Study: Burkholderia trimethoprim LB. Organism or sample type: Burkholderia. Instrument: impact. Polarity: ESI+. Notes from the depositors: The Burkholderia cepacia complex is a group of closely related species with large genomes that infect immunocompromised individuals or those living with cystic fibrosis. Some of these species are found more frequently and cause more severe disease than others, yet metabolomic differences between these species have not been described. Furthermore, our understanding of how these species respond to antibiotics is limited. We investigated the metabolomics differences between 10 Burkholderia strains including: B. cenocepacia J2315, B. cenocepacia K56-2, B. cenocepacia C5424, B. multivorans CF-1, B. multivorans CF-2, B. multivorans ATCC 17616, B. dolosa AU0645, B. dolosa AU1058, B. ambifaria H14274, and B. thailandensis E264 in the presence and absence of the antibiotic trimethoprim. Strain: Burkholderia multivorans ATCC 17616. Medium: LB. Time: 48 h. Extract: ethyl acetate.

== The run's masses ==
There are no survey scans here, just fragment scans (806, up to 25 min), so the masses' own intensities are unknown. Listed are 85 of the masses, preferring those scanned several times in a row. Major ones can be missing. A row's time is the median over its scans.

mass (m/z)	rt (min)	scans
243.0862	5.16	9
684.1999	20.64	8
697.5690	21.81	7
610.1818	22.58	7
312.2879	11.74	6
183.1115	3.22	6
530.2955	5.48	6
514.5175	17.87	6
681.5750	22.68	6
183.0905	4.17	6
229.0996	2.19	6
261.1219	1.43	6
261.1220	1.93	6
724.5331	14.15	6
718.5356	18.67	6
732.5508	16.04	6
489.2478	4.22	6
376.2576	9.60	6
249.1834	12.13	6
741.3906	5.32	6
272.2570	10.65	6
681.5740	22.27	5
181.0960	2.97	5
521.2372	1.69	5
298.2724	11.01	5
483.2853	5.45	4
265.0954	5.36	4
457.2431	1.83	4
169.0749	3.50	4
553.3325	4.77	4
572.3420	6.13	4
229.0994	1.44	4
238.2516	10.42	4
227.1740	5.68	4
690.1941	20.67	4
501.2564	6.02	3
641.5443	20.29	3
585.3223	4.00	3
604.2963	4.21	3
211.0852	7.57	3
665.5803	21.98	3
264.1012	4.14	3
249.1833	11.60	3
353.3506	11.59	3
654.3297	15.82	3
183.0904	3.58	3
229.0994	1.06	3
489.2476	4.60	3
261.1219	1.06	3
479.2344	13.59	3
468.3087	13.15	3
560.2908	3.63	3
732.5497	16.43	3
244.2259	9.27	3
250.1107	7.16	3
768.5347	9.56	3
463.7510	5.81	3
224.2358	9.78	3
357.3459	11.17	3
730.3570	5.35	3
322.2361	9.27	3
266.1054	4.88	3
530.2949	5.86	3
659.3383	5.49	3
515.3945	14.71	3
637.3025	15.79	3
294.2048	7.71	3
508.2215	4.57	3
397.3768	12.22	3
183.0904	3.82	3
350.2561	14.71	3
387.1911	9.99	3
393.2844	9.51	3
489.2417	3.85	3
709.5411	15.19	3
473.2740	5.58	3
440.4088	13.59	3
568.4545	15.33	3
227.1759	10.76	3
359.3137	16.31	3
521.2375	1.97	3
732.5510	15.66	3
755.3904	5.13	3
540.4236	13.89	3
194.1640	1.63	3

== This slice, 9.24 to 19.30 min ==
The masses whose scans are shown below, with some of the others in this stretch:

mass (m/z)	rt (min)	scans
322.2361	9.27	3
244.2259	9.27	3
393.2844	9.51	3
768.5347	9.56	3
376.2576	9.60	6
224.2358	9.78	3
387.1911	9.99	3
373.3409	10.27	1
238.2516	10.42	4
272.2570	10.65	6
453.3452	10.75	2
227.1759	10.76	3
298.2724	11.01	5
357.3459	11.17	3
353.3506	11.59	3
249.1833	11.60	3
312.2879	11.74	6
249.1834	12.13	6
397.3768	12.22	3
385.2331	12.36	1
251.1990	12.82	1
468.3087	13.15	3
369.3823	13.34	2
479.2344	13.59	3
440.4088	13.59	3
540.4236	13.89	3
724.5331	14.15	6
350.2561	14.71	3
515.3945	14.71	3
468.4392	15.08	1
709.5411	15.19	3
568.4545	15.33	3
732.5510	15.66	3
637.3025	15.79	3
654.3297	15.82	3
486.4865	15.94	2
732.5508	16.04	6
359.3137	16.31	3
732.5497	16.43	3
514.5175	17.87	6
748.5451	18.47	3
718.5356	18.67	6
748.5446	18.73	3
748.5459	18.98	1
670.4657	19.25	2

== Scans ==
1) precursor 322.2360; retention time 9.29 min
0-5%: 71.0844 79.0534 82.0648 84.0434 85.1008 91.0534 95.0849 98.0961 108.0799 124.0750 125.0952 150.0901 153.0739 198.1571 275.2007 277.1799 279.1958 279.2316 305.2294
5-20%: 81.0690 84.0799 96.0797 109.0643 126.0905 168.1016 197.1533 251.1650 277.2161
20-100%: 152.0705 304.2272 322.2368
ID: Likely formula C19H31NO3 ([M+H]+, ion C19H32NO3+). Estimated probability 0.72.
Peak assignments: 322.2368: C19H32NO3+ precursor; 279.2316: C18H31O2+ (loss of HNCO); 197.1533: C12H21O2+; 168.1016: C9H14NO2+; 152.0705: C8H10NO2+; 150.0901: C9H12NO+; 126.0905: C7H12NO+; 125.0952: C8H13O+; 124.0750: C7H10NO+; 109.0643: C7H9O+; 108.0799: C7H10N+; 98.0961: C6H12N+; 96.0797: C6H10N+; 95.0849: C7H11+; 91.0534: C7H7+; 85.1008: C6H13+; 84.0799: C5H10N+; 84.0434: C4H6NO+; 82.0648: C5H8N+; 81.0690: C6H9+; 79.0534: C6H7+; 71.0844: C5H11+

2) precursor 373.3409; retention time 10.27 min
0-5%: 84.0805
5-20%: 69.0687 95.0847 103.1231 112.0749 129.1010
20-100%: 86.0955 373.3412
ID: Likely formula C21H44N2O3 ([M+H]+, ion C21H45N2O3+). Estimated probability 0.70.
Peak assignments: 373.3412: C21H45N2O3+ precursor; 129.1010: C6H13N2O+; 112.0749: C6H10NO+; 103.1231: C5H15N2+; 95.0847: C7H11+; 86.0955: C5H12N+; 84.0805: C5H10N+; 69.0687: C5H9+

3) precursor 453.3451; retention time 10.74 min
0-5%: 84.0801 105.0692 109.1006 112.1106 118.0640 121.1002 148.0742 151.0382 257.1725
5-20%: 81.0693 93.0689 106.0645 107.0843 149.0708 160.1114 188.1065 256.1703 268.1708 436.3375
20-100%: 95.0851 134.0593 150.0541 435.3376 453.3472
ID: Composition C29H45N2O2+; not identified further. Estimated probability 0.98.
Peak assignments: 453.3472: C29H45N2O2+ precursor; 188.1065: C12H14NO+; 160.1114: C11H14N+; 150.0541: C8H8NO2+; 149.0708: C8H9N2O+; 148.0742: C9H10NO+; 134.0593: C8H8NO+; 121.1002: C9H13+; 118.0640: C8H8N+; 112.1106: C7H14N+; 109.1006: C8H13+; 107.0843: C8H11+; 106.0645: C7H8N+; 105.0692: C8H9+; 95.0851: C7H11+; 93.0689: C7H9+; 84.0801: C5H10N+; 81.0693: C6H9+

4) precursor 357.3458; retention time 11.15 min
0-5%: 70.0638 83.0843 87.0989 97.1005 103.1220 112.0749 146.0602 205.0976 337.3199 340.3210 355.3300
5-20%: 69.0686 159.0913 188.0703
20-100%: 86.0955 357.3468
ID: Likely formula C21H44N2O2 ([M+H]+, ion C21H45N2O2+). Estimated probability 0.85.
Peak assignments: 357.3468: C21H45N2O2+ precursor; 112.0749: C6H10NO+; 103.1220: C5H15N2+; 97.1005: C7H13+; 86.0955: C5H12N+; 83.0843: C6H11+; 70.0638: C4H8N+; 69.0686: C5H9+
Ranked candidates for C21H44N2O2 [M+H]+: CCCCCCCCCCCCCC(O)CC(=O)NCCCCCN (in silico), p=12%; NCCCCCNC(=O)CCCCCCCCCCCCCCCO (in silico), p=4%; none of these, p=84%

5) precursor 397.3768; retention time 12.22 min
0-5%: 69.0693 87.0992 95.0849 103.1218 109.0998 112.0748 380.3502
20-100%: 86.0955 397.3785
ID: Likely formula C24H48N2O2 ([M+H]+, ion C24H49N2O2+). Estimated probability 0.86.
Peak assignments: 397.3785: C24H49N2O2+ precursor; 380.3502: C24H46NO2+ (loss of NH3); 112.0748: C6H10NO+; 109.0998: C8H13+; 103.1218: C5H15N2+; 95.0849: C7H11+; 86.0955: C5H12N+; 69.0693: C5H9+

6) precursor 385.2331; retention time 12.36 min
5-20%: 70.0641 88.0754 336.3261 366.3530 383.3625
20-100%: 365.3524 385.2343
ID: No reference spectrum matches. No confident formula. Small ions: 88.0754 C4H10NO+, 70.0641 C4H8N+. Commonly read as 70.0641 (proline immonium), though other structures fit.

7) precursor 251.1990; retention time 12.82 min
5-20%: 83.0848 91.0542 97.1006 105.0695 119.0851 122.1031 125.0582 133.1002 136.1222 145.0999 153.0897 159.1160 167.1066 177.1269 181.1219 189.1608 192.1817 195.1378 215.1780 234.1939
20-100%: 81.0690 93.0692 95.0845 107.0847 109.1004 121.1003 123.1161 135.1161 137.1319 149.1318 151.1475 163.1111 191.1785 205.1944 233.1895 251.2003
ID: Likely formula C16H26O2 ([M+H]+, ion C16H27O2+). Estimated probability 0.82.
Peak assignments: 251.2003: C16H27O2+ precursor; 233.1895: C16H25O+ (loss of H2O); 215.1780: C16H23+ (loss of 2 H2O); 205.1944: C15H25+ (loss of CH2O2); 195.1378: C12H19O2+ (loss of C4H8); 191.1785: C14H23+ (loss of C2H4O2); 181.1219: C11H17O2+ (loss of C5H10); 177.1269: C12H17O+ (loss of C4H10O); 167.1066: C10H15O2+ (loss of C6H12); 163.1111: C11H15O+ (loss of C5H12O); 153.0897: C9H13O2+ (loss of C7H14); 151.1475: C11H19+; 149.1318: C11H17+; 137.1319: C10H17+; 135.1161: C10H15+; 133.1002: C10H13+; 125.0582: C7H9O2+; 123.1161: C9H15+; 121.1003: C9H13+; 119.0851: C9H11+; 109.1004: C8H13+; 107.0847: C8H11+; 105.0695: C8H9+; 97.1006: C7H13+; 95.0845: C7H11+; 93.0692: C7H9+; 91.0542: C7H7+; 83.0848: C6H11+; 81.0690: C6H9+
Ranked candidates for C16H26O2 [M+H]+: 3,7,10,11-tetramethyldodeca-2,4,10-trienoic acid, CC(C=CCC(C)CCC(C)=C(C)C)=CC(=O)O, p=9%; 3,7,11-trimethyltrideca-2,4,10-trienoic acid, CCC(C)=CCCC(C)CC=CC(C)=CC(=O)O, p=7%; Sclareolide, CC1(C)CCCC2(C)C1CCC1(C)OC(=O)CC12, p=4%; none of these, p=80%

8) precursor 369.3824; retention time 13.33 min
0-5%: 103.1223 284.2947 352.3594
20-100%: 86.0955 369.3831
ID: Likely formula C23H48N2O ([M+H]+, ion C23H49N2O+). Estimated probability 0.99.
Peak assignments: 369.3831: C23H49N2O+ precursor; 103.1223: C5H15N2+; 86.0955: C5H12N+

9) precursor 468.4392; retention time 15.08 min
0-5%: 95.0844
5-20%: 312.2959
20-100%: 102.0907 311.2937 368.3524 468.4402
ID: Composition C29H58NO3+; not identified further. Estimated probability 0.96.
Peak assignments: 468.4402: C29H58NO3+ precursor; 311.2937: C20H39O2+; 102.0907: C5H12NO+; 95.0844: C7H11+
Ranked candidates for C29H57NO3 [M+H]+: CCCCCCCCCCCCCCCCCC(=O)OCCN1C(C)(C)CC(O)CC1(C)C, p=13%; none of these, p=87%

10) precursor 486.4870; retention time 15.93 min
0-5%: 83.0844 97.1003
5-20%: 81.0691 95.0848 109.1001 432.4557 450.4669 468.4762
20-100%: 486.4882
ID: Ion formula probably C30H64NO3+. Estimated probability 0.65.
Peak assignments: 486.4882: C30H64NO3+ precursor; 468.4762: C30H62NO2+ (loss of H2O); 432.4557: C30H58N+ (loss of 3 H2O); 109.1001: C8H13+; 97.1003: C7H13+; 95.0848: C7H11+; 83.0844: C6H11+; 81.0691: C6H9+

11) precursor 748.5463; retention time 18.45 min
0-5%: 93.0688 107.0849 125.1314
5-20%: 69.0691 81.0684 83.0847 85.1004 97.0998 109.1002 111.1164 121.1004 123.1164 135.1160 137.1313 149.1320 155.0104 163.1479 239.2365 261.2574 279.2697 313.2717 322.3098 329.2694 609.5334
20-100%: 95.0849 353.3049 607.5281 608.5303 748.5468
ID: Likely formula C40H78NO9P ([M+H]+, ion C40H79NO9P+). Estimated probability 0.93. Likely class: Glycerophospholipids.
Peak assignments: 748.5468: C40H79NO9P+ precursor; 607.5281: C38H71O5+; 353.3049: C25H39N+•; 329.2694: C22H35NO+•; 322.3098: C21H40NO+; 313.2717: C19H37O3+; 261.2574: C19H33+; 239.2365: C16H31O+; 163.1479: C12H19+; 155.0104: C3H8O5P+; 149.1320: C11H17+; 137.1313: C10H17+; 135.1160: C10H15+; 125.1314: C9H17+; 123.1164: C9H15+; 121.1004: C9H13+; 111.1164: C8H15+; 109.1002: C8H13+; 107.0849: C8H11+; 97.0998: C7H13+; 95.0849: C7H11+; 93.0688: C7H9+; 85.1004: C6H13+; 83.0847: C6H11+; 69.0691: C5H9+

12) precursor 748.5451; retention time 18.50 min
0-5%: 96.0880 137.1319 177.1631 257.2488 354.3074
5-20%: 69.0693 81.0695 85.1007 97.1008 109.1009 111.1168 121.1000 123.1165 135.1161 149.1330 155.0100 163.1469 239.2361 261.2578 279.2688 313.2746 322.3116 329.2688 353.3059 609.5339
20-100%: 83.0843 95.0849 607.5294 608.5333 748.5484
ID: Composition C40H79NO9P+; not identified further. Estimated probability 0.93. Likely class: Glycerophospholipids.
Peak assignments: 748.5484: C40H79NO9P+ precursor; 353.3059: C25H39N+•; 329.2688: C22H35NO+•; 313.2746: C22H35N+•; 239.2361: C16H31O+; 177.1631: C13H21+; 163.1469: C12H19+; 155.0100: C3H8O5P+; 137.1319: C10H17+; 135.1161: C10H15+; 123.1165: C9H15+; 121.1000: C9H13+; 111.1168: C8H15+; 109.1009: C8H13+; 97.1008: C7H13+; 95.0849: C7H11+; 85.1007: C6H13+; 83.0843: C6H11+; 81.0695: C6H9+; 69.0693: C5H9+

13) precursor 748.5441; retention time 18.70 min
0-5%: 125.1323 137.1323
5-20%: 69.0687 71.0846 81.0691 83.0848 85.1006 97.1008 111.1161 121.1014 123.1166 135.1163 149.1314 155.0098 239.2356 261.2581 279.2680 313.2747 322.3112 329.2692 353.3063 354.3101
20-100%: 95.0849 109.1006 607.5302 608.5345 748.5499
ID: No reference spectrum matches. No confident formula. Small ions: 149.1314 C11H17+, 137.1323 C10H17+, 135.1163 C10H15+, 125.1323 C9H17+, 123.1166 C9H15+, 111.1161 C8H15+, 109.1006 C8H13+, 97.1008 C7H13+, 95.0849 C7H11+, 85.1006 C6H13+, 83.0848 C6H11+, 81.0691 C6H9+, 71.0846 C5H11+.

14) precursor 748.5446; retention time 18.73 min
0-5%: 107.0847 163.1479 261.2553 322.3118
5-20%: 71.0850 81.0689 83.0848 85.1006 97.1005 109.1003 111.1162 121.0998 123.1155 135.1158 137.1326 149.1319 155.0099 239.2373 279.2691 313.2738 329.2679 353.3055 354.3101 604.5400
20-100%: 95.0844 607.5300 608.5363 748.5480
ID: Composition C40H79NO9P+; not identified further. Estimated probability 0.93. Likely class: Glycerophospholipids.
Peak assignments: 748.5480: C40H79NO9P+ precursor; 604.5400: C35H75NO4P+; 353.3055: C25H39N+•; 329.2679: C19H37O4+; 313.2738: C22H35N+•; 261.2553: C19H33+; 163.1479: C12H19+; 155.0099: C3H8O5P+; 149.1319: C11H17+; 137.1326: C10H17+; 135.1158: C10H15+; 123.1155: C9H15+; 121.0998: C9H13+; 111.1162: C8H15+; 109.1003: C8H13+; 107.0847: C8H11+; 97.1005: C7H13+; 95.0844: C7H11+; 85.1006: C6H13+; 83.0848: C6H11+; 81.0689: C6H9+; 71.0850: C5H11+

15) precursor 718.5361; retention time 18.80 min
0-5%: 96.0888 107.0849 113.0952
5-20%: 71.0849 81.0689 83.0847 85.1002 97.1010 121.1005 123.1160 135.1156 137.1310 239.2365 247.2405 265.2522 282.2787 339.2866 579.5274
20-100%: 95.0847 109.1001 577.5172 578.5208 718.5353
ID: phosphatidylethanolamine; PE 34:1; C39H76NO8P; [M+H]+. Only the total of carbons and double bonds is known.
Peak assignments: 718.5353: C39H77NO8P+ precursor; 577.5172: C37H69O4+; 339.2866: C21H39O3+; 282.2787: C18H36NO+; 265.2522: C18H33O+; 247.2405: C18H31+; 239.2365: C16H31O+; 137.1310: C10H17+; 135.1156: C10H15+; 123.1160: C9H15+; 121.1005: C9H13+; 113.0952: C7H13O+; 109.1001: C8H13+; 107.0849: C8H11+; 97.1010: C7H13+; 95.0847: C7H11+; 85.1002: C6H13+; 83.0847: C6H11+; 81.0689: C6H9+; 71.0849: C5H11+

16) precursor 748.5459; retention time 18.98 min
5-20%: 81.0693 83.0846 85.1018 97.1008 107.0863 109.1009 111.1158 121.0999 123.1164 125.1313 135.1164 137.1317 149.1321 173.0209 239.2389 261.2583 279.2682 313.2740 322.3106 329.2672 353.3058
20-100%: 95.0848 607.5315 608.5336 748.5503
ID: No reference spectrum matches. Candidate ion formulas, none certain: C47H74NO6+, score 0.24. Small ions: 149.1321 C11H17+, 137.1317 C10H17+, 135.1164 C10H15+, 125.1313 C9H17+, 123.1164 C9H15+, 121.0999 C9H13+, 111.1158 C8H15+, 109.1009 C8H13+, 97.1008 C7H13+, 95.0848 C7H11+, 83.0846 C6H11+, 81.0693 C6H9+.

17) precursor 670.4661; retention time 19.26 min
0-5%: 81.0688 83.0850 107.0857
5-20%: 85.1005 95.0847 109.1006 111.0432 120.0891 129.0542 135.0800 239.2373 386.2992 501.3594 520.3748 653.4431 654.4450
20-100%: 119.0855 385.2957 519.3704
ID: Ion formula probably C40H64NO7+. Estimated probability 0.85.
Peak assignments: 385.2957: C25H39NO2+•; 135.0800: C9H11O+; 129.0542: C6H9O3+; 119.0855: C9H11+; 111.0432: C6H7O2+; 109.1006: C8H13+; 107.0857: C8H11+; 95.0847: C7H11+; 85.1005: C6H13+; 83.0850: C6H11+; 81.0688: C6H9+

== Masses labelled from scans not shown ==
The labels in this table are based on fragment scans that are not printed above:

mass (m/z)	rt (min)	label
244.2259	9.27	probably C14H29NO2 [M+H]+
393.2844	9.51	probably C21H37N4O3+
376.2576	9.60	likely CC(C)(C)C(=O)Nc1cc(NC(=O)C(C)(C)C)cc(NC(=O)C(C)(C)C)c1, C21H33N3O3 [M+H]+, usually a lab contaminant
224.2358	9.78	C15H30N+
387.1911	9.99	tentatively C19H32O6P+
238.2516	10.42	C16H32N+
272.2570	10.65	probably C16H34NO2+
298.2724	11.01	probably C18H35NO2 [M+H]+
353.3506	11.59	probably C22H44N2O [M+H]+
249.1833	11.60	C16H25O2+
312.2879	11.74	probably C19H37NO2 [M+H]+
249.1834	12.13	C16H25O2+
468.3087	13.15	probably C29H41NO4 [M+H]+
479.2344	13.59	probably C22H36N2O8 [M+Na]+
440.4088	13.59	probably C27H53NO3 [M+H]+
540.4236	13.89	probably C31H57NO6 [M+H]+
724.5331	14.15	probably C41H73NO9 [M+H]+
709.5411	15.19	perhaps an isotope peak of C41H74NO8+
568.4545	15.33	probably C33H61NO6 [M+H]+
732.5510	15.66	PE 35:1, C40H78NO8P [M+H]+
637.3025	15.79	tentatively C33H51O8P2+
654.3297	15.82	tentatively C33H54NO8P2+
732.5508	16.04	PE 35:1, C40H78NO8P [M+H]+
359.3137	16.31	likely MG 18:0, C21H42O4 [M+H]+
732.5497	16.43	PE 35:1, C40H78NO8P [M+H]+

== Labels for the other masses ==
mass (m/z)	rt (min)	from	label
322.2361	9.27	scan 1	probably C19H31NO3 [M+H]+
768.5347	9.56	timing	probably [2M+NH4]+ of the molecule that gives 376.2576 (C21H33N3O3), usually a lab contaminant
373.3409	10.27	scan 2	probably C21H44N2O3 [M+H]+
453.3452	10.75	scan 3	C29H45N2O2+
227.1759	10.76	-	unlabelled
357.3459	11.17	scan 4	probably C21H44N2O2 [M+H]+
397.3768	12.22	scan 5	probably C24H48N2O2 [M+H]+
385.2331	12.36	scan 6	unlabelled
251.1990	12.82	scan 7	probably C16H26O2 [M+H]+
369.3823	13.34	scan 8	probably C23H48N2O [M+H]+
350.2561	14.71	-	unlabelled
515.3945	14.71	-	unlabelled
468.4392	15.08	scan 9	C29H58NO3+
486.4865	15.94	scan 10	tentatively C30H64NO3+
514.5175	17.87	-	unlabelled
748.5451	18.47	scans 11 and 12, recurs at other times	probably C40H78NO9P [M+H]+ (perhaps background, or a peak's tail)
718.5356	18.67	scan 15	PE 34:1, C39H76NO8P [M+H]+
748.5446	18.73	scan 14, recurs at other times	C40H79NO9P+ (perhaps background, or a peak's tail)
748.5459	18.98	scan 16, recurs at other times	unlabelled (perhaps background, or a peak's tail)
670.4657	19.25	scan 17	tentatively C40H64NO7+

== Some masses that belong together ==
- At 9.60 min, 2 masses probably come from one molecule, likely CC(C)(C)C(=O)Nc1cc(NC(=O)C(C)(C)C)cc(NC(=O)C(C)(C)C)c1 (C21H33N3O3), usually a lab contaminant: 376.2576 [M+H]+ and 768.5347 [2M+NH4]+.